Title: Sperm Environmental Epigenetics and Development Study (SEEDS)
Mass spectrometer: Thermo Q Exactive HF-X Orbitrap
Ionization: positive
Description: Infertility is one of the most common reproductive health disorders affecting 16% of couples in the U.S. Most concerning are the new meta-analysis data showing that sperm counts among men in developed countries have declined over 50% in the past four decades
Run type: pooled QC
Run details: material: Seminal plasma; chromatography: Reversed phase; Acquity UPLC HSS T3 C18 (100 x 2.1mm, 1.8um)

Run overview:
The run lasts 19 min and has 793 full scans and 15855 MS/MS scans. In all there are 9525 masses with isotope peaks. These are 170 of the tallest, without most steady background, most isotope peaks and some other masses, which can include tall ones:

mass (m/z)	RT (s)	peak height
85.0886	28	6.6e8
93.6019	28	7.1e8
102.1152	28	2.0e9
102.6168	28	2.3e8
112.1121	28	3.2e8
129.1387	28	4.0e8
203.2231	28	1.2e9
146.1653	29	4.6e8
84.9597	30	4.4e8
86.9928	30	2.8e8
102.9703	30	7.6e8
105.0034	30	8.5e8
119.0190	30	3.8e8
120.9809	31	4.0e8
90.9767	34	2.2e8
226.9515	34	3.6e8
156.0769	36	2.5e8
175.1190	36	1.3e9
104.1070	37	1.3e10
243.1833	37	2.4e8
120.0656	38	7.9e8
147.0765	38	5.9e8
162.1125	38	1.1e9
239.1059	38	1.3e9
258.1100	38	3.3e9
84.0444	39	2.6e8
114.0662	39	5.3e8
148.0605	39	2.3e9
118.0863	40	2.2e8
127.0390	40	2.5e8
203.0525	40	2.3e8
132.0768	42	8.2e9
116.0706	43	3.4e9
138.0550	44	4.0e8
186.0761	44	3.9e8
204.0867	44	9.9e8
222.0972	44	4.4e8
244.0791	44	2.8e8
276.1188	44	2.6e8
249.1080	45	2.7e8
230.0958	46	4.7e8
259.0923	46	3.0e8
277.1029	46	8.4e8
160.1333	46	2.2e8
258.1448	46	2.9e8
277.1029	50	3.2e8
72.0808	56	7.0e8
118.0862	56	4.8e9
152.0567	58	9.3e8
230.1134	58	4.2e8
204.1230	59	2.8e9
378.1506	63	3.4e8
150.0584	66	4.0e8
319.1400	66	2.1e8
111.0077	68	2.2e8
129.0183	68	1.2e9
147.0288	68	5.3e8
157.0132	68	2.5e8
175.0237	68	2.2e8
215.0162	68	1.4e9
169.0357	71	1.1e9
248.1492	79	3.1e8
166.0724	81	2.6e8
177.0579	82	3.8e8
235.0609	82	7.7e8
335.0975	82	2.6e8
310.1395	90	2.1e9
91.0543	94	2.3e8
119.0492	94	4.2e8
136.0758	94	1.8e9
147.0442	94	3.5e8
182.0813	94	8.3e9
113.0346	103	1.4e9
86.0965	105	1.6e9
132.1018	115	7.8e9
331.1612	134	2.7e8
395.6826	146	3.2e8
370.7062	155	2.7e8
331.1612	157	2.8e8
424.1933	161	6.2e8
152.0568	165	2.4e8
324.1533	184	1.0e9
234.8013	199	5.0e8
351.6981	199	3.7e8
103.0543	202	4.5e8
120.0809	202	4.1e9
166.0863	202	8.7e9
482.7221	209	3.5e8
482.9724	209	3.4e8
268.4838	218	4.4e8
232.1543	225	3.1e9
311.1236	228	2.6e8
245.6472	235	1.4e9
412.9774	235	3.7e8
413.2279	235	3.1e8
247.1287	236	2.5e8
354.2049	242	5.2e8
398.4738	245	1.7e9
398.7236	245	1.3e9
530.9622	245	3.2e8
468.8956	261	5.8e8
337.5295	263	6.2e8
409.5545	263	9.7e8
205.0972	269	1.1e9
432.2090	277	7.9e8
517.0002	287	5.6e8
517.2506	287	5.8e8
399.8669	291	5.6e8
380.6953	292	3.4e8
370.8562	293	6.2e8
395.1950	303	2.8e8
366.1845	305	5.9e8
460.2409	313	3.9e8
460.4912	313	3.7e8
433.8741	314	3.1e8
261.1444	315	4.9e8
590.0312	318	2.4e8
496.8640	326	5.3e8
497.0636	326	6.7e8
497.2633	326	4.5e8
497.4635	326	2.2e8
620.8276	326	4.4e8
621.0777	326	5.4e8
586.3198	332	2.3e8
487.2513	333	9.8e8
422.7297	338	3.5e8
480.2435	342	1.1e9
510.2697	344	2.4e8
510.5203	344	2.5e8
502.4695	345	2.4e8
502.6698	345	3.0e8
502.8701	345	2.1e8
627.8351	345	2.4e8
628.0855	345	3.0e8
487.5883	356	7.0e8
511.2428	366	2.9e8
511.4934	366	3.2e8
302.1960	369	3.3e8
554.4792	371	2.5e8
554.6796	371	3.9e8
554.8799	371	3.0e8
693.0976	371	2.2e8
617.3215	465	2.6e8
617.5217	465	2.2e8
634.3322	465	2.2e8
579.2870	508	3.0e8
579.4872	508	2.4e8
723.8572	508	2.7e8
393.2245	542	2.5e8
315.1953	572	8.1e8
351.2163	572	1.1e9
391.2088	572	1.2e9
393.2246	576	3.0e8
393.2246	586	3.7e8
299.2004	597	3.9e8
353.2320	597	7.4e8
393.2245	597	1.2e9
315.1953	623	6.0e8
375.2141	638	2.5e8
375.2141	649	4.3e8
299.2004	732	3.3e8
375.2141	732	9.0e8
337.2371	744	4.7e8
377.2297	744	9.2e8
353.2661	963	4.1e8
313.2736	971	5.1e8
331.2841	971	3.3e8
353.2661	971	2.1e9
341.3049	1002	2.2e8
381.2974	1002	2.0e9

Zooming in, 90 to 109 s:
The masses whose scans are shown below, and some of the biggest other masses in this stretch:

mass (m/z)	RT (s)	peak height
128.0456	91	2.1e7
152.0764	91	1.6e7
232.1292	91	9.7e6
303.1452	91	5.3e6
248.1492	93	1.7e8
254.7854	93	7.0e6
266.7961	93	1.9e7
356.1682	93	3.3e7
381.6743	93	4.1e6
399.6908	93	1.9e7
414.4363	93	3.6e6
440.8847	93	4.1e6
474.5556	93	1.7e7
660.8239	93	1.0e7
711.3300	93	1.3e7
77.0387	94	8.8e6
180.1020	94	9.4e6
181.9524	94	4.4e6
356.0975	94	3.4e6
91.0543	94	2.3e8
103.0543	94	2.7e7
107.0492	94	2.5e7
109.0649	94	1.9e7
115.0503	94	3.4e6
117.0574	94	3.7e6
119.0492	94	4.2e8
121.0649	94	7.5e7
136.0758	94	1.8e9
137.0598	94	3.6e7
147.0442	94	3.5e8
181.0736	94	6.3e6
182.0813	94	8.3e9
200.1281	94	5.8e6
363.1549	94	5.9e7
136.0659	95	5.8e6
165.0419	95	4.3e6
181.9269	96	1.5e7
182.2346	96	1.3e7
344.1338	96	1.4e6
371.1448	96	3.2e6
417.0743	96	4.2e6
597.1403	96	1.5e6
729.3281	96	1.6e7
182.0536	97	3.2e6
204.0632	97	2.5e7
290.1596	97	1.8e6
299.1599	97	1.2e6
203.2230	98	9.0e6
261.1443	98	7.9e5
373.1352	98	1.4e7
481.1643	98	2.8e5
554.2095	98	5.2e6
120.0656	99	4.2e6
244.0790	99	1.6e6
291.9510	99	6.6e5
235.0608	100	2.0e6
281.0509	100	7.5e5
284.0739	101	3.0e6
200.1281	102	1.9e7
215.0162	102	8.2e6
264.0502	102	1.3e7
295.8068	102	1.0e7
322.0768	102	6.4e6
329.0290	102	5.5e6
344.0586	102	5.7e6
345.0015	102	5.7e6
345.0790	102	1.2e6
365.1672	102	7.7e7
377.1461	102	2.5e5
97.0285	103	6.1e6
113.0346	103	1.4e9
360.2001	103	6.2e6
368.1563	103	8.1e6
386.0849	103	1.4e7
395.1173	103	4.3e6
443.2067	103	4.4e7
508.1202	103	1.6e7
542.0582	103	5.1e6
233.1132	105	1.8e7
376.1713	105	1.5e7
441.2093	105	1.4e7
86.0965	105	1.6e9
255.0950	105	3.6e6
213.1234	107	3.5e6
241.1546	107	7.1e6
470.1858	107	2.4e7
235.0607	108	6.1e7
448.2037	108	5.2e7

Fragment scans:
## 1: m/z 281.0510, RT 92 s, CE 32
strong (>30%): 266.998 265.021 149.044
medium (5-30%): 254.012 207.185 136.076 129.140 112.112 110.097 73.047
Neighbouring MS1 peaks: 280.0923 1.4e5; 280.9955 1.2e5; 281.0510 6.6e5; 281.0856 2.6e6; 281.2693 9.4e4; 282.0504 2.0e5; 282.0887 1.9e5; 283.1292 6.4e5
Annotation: Reads as siloxane background ion. Estimated probability 0.95. The spectrum may be mixed.

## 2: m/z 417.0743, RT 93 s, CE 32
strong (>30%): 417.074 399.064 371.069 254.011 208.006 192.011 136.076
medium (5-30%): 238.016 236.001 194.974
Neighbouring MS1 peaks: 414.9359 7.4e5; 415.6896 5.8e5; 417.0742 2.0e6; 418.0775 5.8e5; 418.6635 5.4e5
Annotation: Likely iron adduct ion: FeC18H21N2O6+. Estimated probability 0.69.

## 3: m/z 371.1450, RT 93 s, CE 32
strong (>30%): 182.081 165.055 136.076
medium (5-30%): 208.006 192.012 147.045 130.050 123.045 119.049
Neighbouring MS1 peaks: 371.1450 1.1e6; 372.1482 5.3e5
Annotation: Low-mass fragments fit 136.076 C8H10NO+, 130.050 C5H8NO3+, 123.045 C7H7O2+. Often a marker: 136.076 (tyrosine immonium); isomers are possible. No formula scored well. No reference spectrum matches.

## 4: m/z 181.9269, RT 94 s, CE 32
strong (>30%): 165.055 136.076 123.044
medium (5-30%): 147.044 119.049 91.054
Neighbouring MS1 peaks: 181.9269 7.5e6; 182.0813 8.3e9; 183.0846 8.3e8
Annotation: No formula scored well. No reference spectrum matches. The spectrum may be mixed.

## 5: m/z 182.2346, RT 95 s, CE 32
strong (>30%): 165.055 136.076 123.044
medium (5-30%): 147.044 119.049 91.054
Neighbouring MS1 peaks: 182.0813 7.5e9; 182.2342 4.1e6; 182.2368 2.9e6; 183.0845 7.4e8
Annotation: No formula scored well. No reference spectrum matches. The spectrum may be mixed.

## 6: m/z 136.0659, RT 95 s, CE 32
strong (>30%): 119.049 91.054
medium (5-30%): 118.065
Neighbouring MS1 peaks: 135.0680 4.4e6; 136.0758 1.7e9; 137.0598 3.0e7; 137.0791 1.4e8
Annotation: No formula scored well. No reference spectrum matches. The spectrum may be mixed.

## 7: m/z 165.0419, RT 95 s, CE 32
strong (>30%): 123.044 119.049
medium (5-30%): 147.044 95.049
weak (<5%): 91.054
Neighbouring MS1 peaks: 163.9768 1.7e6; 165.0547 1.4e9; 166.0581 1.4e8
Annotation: Low-mass fragments fit 123.044 C7H7O2+, 95.049 C6H7O+. No formula scored well. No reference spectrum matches. The spectrum may be mixed.

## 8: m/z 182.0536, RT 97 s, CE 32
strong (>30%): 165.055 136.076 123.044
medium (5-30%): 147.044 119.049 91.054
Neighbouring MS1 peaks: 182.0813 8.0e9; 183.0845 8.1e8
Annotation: Tentative composition C5H9N3NaO3+. Another ion of the same compound would help confirm this. Some main peaks are unassigned, so the spectrum may be mixed. The spectrum may be mixed.

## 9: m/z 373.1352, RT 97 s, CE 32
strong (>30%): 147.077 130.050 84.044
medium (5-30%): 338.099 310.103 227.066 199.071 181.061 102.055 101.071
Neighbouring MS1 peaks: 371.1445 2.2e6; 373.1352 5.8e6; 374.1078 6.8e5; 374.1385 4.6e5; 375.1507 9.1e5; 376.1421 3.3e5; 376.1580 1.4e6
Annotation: Ion formula C14H21N4O8+; adduct and structure open. Estimated probability 1.00.
Fragment ions: m/z 84.044 C4H6NO+; m/z 101.071 C4H9N2O+; m/z 102.055 C4H8NO2+; m/z 130.050 C5H8NO3+; m/z 147.077 C5H11N2O3+; m/z 181.061 C8H9N2O3+; m/z 199.071 C8H11N2O4+; m/z 227.066 C9H11N2O5+; m/z 310.103 C13H16N3O6+ (loss of CH5NO2); m/z 338.099 C14H16N3O7+ (loss of H2O + NH3)

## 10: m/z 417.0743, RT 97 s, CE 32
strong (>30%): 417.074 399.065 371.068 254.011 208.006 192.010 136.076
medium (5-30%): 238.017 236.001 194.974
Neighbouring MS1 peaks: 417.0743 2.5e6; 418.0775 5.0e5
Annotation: Likely iron adduct ion: FeC18H21N2O6+. Estimated probability 0.69.

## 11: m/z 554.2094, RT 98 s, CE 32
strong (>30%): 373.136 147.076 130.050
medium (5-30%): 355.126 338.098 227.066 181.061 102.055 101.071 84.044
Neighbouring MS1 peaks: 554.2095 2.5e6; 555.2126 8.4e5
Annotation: Likely formula C23H31N5O11 ([M+H]+, ion C23H32N5O11+). Estimated probability 0.99. Class: Polypeptides.
Fragment ions: m/z 84.044 C4H6NO+; m/z 101.071 C4H9N2O+; m/z 102.055 C4H8NO2+; m/z 130.050 C5H8NO3+; m/z 147.076 C5H11N2O3+; m/z 181.061 C8H9N2O3+; m/z 227.066 C9H11N2O5+; m/z 338.098 C14H16N3O7+; m/z 355.126 C14H19N4O7+; m/z 373.136 C14H21N4O8+
Candidates for C23H31N5O11 [M+H]+, with the chance of each: NC(=O)CCC(NC(=O)C(CC(=O)O)NC(=O)C(N)CCC(=O)O)C(=O)NC(Cc1ccc(O)cc1)C(=O)O (in silico) (0.11); NC(=O)CCC(NC(=O)CC(NC(=O)C(N)CCC(=O)O)C(=O)NC(Cc1ccc(O)cc1)C(=O)O)C(=O)O (in silico) (0.03); not listed (0.86)

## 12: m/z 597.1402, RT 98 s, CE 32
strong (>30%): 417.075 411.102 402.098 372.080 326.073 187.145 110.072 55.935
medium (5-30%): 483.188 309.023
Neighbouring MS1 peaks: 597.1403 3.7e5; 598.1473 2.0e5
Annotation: Low-mass fragments fit 110.072 C5H8N3+. Often a marker: 110.072 (histidine immonium); isomers are possible. Formula candidates: C32H23F2N4O4S+ 0.15. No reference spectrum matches.

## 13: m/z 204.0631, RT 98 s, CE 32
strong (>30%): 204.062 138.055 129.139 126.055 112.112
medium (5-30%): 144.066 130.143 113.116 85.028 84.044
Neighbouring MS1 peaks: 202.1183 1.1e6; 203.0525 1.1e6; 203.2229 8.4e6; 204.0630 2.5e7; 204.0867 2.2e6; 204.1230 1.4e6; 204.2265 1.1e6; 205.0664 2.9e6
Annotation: Ion formula C9H11NNaO3+; adduct and structure open. Another ion of the same compound would help confirm this.

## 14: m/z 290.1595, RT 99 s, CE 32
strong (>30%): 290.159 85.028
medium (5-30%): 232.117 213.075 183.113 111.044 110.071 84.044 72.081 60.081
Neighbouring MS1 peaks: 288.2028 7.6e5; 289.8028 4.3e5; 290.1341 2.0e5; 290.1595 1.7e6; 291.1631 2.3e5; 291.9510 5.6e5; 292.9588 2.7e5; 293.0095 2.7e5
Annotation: Fragments are those of a acylcarnitine. Mass fits CAR 6:1;O2, C13H23NO6, as [M+H]+. Only the carbons, unsaturation and extra oxygens of the chain are known.
Fragment ions: m/z 60.081 C3H10N+; m/z 72.081 C4H10N+; m/z 84.044 C4H6NO+; m/z 85.028 C4H5O2+; m/z 111.044 C6H7O2+; m/z 213.075 C10H13O5+; m/z 232.117 C10H18NO5+ (loss of C3H6O); m/z 290.159 precursor

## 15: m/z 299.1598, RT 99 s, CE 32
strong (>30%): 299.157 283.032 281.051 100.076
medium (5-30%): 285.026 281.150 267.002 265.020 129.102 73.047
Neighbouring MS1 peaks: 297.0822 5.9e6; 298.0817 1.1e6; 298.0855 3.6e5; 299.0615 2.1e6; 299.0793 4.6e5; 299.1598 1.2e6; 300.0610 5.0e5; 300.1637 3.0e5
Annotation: Low-mass fragments fit 129.102 C6H13N2O+, 100.076 C5H10NO+. No formula scored well. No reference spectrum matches. The spectrum may be mixed.

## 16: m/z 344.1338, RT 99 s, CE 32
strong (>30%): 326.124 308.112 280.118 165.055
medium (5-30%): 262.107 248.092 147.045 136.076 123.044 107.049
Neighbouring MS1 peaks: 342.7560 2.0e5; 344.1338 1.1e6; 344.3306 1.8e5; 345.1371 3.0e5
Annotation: Likely formula C15H21NO8 ([M+H]+, ion C15H22NO8+). Estimated probability 0.95.
Fragment ions: m/z 107.049 C7H7O+; m/z 123.044 C7H7O2+; m/z 136.076 C8H10NO+; m/z 147.045 C9H7O2+; m/z 165.055 C9H9O3+; m/z 248.092 C13H14NO4+; m/z 262.107 C14H16NO4+; m/z 280.118 C14H18NO5+ (loss of CH2O2 + H2O); m/z 308.112 C15H18NO6+ (loss of 2 H2O); m/z 326.124 C15H20NO7+ (loss of H2O)
Candidates for C15H21NO8 [M+H]+, with the chance of each: N-(1-deoxy-fructopyranos-1-yl)-tyrosine betaine, O=C(O)C(Cc1ccc(O)cc1)NCC1(O)OCC(O)C(O)C1O (0.18); N-Fructosyl tyrosine, O=C(O)C(Cc1ccc(O)cc1)NCC1(O)OC(CO)C(O)C1O (0.17); O=C(O)C(Cc1ccc(O)cc1)NCC(=O)C(O)C(O)C(O)CO (0.03); not listed (0.62)

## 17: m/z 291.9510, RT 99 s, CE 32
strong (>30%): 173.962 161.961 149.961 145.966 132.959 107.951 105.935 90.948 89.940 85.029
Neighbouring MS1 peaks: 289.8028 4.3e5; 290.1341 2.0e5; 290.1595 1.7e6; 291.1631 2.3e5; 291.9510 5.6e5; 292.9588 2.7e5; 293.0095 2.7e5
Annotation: Reads as inorganic or metal-containing ion. Estimated probability 0.80.

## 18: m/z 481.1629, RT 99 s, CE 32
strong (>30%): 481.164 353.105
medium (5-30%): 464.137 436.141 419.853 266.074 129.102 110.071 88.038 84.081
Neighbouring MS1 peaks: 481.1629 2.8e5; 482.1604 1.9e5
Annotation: Mass differences fit NH3 to 464.137, CH3NO to 436.141. Low-mass fragments fit 129.102 C6H13N2O+, 110.071 C5H8N3+, 84.081 C5H10N+. Often a marker: 110.071 (histidine immonium), 84.081 (lysine or pipecolate immonium); isomers are possible. Formula candidates: C29H22N4NaO2+ 0.18; C21H26N6NaO4S+ 0.10. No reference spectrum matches.

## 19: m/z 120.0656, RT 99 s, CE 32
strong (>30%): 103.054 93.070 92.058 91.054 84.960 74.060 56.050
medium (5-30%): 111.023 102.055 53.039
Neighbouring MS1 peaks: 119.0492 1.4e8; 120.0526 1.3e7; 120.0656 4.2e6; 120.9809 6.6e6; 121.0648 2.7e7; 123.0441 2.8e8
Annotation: Likely threonine, CC(O)C(N)C(=O)O (C4H9NO3, [M+H]+). Some main peaks are unassigned, so the spectrum may be mixed. The spectrum may be mixed.

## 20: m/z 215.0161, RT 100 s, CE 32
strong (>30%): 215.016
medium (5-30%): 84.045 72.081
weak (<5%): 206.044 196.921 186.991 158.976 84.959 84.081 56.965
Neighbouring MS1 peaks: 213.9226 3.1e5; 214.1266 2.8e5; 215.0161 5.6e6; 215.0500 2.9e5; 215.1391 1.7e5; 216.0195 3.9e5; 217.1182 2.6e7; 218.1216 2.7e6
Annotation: Reads as inorganic or metal-containing ion. This scan alone may not settle the call. Estimated probability 0.78.

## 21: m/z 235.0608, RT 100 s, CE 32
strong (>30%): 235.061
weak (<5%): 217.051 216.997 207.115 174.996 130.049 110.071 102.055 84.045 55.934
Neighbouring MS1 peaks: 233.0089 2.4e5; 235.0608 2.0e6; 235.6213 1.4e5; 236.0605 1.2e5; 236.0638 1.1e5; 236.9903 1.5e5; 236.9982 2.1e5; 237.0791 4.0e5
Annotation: Mass differences fit H2O to 217.051. Low-mass fragments fit 110.071 C5H8N3+, 102.055 C4H8NO2+, 84.045 C4H6NO+. Often a marker: 110.071 (histidine immonium), 84.045 (glutamate or glutamine fragment); isomers are possible. No formula scored well. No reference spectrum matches.

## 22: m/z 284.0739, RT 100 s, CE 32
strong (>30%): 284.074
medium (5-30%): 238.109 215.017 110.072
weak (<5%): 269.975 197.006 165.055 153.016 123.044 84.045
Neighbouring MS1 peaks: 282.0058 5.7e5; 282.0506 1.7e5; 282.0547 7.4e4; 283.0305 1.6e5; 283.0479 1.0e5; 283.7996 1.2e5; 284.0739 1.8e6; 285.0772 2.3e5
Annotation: Likely formula C10H15NO7 ([M+Na]+, ion C10H15NNaO7+). Estimated probability 0.74.
Fragment ions: m/z 84.045 C4H6NO+; m/z 123.044 C7H7O2+; m/z 153.016 C5H6NaO4+; m/z 165.055 C9H9O3+; m/z 197.006 C6H6NaO6+ (loss of C4H9NO); m/z 215.017 C6H8NaO7+ (loss of C4H7N); m/z 284.074 precursor

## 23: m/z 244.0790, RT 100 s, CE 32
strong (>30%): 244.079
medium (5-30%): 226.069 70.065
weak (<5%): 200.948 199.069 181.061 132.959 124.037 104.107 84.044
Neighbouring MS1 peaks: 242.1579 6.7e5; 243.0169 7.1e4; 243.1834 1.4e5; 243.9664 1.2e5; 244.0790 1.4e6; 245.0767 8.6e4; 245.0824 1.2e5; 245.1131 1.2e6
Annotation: Likely formula C8H15NO6 ([M+Na]+, ion C8H15NNaO6+). This scan alone may not settle the call. Estimated probability 0.76.
Fragment ions: m/z 70.065 C4H8N+; m/z 84.044 C4H6NO+; m/z 104.107 C5H14NO+; m/z 124.037 C4H7NNaO2+; m/z 226.069 C8H13NNaO5+ (loss of H2O); m/z 244.079 precursor

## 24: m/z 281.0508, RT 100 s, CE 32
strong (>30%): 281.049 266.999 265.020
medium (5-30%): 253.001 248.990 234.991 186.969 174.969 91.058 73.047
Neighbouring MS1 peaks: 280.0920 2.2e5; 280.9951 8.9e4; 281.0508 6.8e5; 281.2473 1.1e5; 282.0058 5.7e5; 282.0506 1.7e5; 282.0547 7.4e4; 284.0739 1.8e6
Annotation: Reads as siloxane background ion. Estimated probability 0.95.

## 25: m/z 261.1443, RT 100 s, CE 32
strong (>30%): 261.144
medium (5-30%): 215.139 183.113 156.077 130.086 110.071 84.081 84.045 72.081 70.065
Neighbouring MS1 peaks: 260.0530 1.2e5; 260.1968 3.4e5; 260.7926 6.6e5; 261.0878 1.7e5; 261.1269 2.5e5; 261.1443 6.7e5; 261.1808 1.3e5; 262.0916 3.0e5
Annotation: Tentative composition C11H21N2O5+. Estimated probability 0.63. The spectrum may be mixed.
Fragment ions: m/z 70.065 C4H8N+; m/z 72.081 C4H10N+; m/z 84.045 C4H6NO+; m/z 84.081 C5H10N+; m/z 130.086 C6H12NO2+; m/z 183.113 C9H15N2O2+ (loss of C2H6O3); m/z 215.139 C10H19N2O3+ (loss of CH2O2); m/z 261.144 precursor

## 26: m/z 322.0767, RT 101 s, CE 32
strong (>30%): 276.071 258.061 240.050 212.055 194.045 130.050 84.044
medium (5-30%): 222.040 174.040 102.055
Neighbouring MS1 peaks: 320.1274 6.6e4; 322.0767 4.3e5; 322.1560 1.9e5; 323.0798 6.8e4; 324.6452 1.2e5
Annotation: Likely formula C11H15NO10 ([M+H]+, ion C11H16NO10+). Estimated probability 0.99. Class: Carboxylic acids and derivatives.
Fragment ions: m/z 84.044 C4H6NO+; m/z 102.055 C4H8NO2+; m/z 130.050 C5H8NO3+; m/z 174.040 C6H8NO5+; m/z 194.045 C9H8NO4+; m/z 212.055 C9H10NO5+; m/z 222.040 C10H8NO5+; m/z 240.050 C10H10NO6+; m/z 258.061 C10H12NO7+ (loss of CH2O2 + H2O); m/z 276.071 C10H14NO8+ (loss of CH2O2)
Candidates for C11H15NO10 [M+H]+, with the chance of each: O=C(O)CCC(NC(=O)CC(O)(CC(=O)O)C(=O)O)C(=O)O (0.37); O=C(O)CCC(NC(=O)C(O)(CC(=O)O)CC(=O)O)C(=O)O (0.11); NC(CCC(=O)O)C(=O)OC(CC(=O)O)(CC(=O)O)C(=O)O (0.06); not listed (0.46)

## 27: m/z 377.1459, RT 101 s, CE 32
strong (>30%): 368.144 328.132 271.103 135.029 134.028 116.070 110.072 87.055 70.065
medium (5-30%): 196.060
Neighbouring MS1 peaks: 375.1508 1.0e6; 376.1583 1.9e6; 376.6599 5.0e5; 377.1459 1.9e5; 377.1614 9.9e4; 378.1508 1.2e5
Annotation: Low-mass fragments fit 110.072 C5H8N3+, 87.055 C3H7N2O+, 70.065 C4H8N+. Often a marker: 110.072 (histidine immonium), 70.065 (proline immonium); isomers are possible. No formula scored well. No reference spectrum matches. The spectrum may be mixed.

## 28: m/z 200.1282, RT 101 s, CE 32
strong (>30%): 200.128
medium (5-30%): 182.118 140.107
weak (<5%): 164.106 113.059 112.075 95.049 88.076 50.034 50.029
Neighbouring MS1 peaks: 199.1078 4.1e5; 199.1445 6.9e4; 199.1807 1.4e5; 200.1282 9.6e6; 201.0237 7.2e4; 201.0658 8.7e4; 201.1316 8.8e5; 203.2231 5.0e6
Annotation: Likely formula C10H17NO3 ([M+H]+, ion C10H18NO3+). Estimated probability 0.86.
Fragment ions: m/z 88.076 C4H10NO+; m/z 95.049 C6H7O+; m/z 112.075 C6H10NO+ (loss of C4H8O2); m/z 113.059 C6H9O2+ (loss of C4H9NO); m/z 140.107 C8H14NO+ (loss of C2H4O2); m/z 164.106 C10H14NO+ (loss of 2 H2O); m/z 182.118 C10H16NO2+ (loss of H2O); m/z 200.128 precursor
Candidates for C10H17NO3 [M+H]+, with the chance of each: O=C(O)CC1(O)CCN2CCCC2C1 (0.15); not listed (0.85)

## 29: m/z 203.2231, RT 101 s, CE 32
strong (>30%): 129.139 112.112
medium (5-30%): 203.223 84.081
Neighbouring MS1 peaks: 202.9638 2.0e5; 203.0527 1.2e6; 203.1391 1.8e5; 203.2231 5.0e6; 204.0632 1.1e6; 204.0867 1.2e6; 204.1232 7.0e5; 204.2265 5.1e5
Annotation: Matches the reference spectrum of Spermine. Formula C10H26N4, ion [M+H]+, structure NCCCNCCCCNCCCN.
Fragment ions: m/z 84.081 C5H10N+; m/z 129.139 C7H17N2+ (loss of C3H10N2); m/z 203.223 precursor

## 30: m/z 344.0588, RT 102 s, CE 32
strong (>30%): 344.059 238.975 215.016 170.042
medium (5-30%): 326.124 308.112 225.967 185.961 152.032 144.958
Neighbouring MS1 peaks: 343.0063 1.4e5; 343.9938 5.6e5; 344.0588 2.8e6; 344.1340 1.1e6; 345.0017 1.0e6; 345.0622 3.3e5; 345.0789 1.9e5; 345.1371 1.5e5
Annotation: Appears at about the same time as scan 26, and together they fit one molecule, C11H15NO10, as [M+H]+ there and [M+Na]+ here. The ion is then C11H15NNaO10+.
Fragment ions: m/z 152.032 C5H7NNaO3+; m/z 170.042 C5H9NNaO4+; m/z 215.016 C6H8NaO7+; m/z 344.059 precursor

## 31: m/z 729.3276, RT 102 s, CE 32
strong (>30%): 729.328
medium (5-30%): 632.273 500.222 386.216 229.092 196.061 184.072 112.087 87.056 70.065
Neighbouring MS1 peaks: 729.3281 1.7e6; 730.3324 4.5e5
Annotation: Low-mass fragments fit 112.087 C5H10N3+, 87.056 C3H7N2O+, 70.065 C4H8N+. Often a marker: 70.065 (proline immonium); isomers are possible. No formula scored well. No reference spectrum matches.

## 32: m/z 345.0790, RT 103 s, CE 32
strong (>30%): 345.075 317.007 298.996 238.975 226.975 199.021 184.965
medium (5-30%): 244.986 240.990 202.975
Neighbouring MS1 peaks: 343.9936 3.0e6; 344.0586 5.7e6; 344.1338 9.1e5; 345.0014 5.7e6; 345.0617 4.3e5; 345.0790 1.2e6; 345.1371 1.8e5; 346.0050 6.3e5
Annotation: Likely iron adduct ion: FeC17H21O4+. Estimated probability 0.76. The spectrum may be mixed.

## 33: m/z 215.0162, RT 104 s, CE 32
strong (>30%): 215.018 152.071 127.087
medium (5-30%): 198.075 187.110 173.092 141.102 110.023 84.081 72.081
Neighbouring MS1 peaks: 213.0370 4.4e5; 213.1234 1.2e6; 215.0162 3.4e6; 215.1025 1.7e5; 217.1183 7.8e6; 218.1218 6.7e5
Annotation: Reads as inorganic or metal-containing ion. This scan alone may not settle the call. Estimated probability 0.78.

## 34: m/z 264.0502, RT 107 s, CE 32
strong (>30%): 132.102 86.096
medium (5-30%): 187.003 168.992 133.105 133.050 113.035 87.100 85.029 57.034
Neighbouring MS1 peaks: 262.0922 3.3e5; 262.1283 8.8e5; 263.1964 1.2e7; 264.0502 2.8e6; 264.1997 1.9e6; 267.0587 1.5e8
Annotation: Low-mass fragments fit 113.035 C4H5N2O2+, 85.029 C4H5O2+, 57.034 C3H5O+. No formula scored well. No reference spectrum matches.

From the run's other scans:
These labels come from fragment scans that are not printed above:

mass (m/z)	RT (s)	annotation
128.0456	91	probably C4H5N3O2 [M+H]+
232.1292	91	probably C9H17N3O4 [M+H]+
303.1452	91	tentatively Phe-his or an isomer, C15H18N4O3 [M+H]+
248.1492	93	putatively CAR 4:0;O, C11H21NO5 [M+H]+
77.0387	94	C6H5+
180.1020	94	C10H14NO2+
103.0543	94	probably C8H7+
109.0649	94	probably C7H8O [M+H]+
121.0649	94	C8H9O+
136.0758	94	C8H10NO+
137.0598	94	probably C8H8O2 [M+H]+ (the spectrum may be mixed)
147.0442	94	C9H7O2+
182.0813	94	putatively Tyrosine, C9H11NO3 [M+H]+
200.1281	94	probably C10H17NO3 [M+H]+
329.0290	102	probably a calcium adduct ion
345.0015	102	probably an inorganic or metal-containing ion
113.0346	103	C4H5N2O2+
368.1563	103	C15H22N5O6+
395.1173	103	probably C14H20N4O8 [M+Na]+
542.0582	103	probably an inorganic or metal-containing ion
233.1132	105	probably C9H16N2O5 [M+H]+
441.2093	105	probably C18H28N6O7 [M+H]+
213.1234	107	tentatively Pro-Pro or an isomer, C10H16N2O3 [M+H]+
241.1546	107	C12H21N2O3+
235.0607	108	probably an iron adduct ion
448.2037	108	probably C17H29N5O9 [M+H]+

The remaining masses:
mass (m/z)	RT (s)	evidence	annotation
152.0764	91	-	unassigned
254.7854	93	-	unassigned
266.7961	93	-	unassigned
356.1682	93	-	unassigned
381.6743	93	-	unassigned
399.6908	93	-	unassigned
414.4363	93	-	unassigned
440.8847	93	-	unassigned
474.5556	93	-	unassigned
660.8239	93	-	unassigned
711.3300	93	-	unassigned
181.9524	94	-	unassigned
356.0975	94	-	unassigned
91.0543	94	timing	probably [M+H-H2O]+ of the molecule that gives 109.0649 (C7H8O)
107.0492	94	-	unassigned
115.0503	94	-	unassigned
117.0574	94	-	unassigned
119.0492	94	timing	probably [M+H-H2O]+ of the molecule that gives 137.0598 (C8H8O2)
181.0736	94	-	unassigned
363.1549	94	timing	probably [2M+H]+ of the molecule that gives 182.0813 (putatively Tyrosine)
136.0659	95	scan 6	unassigned
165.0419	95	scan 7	unassigned
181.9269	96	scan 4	unassigned
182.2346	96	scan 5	unassigned
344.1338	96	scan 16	probably C15H21NO8 [M+H]+
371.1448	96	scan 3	unassigned
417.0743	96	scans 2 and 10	probably an iron adduct ion
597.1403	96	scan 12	unassigned
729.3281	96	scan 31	unassigned
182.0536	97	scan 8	tentatively C5H9N3NaO3+ (the spectrum may be mixed)
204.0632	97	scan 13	probably C9H11NNaO3+
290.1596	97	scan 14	CAR 6:1;O2, C13H23NO6 [M+H]+
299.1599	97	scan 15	unassigned
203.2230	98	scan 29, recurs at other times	putatively Spermine, C10H26N4 [M+H]+ (perhaps background, or a peak's tail)
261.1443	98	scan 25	tentatively C11H21N2O5+ (the spectrum may be mixed)
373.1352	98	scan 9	C14H21N4O8+
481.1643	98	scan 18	unassigned
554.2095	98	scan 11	probably C23H31N5O11 [M+H]+
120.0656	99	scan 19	likely threonine, C4H9NO3 [M+H]+ (the spectrum may be mixed)
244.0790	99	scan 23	probably C8H15NO6 [M+Na]+
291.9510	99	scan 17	probably an inorganic or metal-containing ion
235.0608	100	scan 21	unassigned
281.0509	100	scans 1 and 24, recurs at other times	probably a siloxane background ion (perhaps background, or a peak's tail)
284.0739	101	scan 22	probably C10H15NO7 [M+Na]+
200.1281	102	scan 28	probably C10H17NO3 [M+H]+
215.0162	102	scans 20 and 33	probably an inorganic or metal-containing ion
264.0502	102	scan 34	unassigned
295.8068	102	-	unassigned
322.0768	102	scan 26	probably C11H15NO10 [M+H]+
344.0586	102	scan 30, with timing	probably [M+Na]+ of the molecule that gives 322.0768 (C11H15NO10)
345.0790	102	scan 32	probably an iron adduct ion
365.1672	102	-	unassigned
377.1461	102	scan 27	unassigned
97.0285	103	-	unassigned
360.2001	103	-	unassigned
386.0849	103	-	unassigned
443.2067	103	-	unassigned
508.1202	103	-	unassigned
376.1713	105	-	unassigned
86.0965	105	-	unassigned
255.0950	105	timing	probably [M+Na]+ of the molecule that gives 233.1132 (C9H16N2O5)
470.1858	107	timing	probably [M+Na]+ of the molecule that gives 448.2037 (C17H29N5O9)

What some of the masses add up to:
- At 94 s, 2 masses probably come from one molecule, putatively Tyrosine (C9H11NO3): 182.0813 [M+H]+ and 363.1549 [2M+H]+.
- At 94 s, 2 masses probably come from one molecule, C8H8O2: 137.0598 [M+H]+ and 119.0492 [M+H-H2O]+.
- At 94 s, 2 masses probably come from one molecule, C7H8O: 109.0649 [M+H]+ and 91.0543 [M+H-H2O]+.
- At 102 s, 2 masses probably come from one molecule, C11H15NO10: 322.0768 [M+H]+ and 344.0586 [M+Na]+.
- At 105 s, 2 masses probably come from one molecule, C9H16N2O5: 233.1132 [M+H]+ and 255.0950 [M+Na]+.
- At 108 s, 2 masses probably come from one molecule, C17H29N5O9: 448.2037 [M+H]+ and 470.1858 [M+Na]+.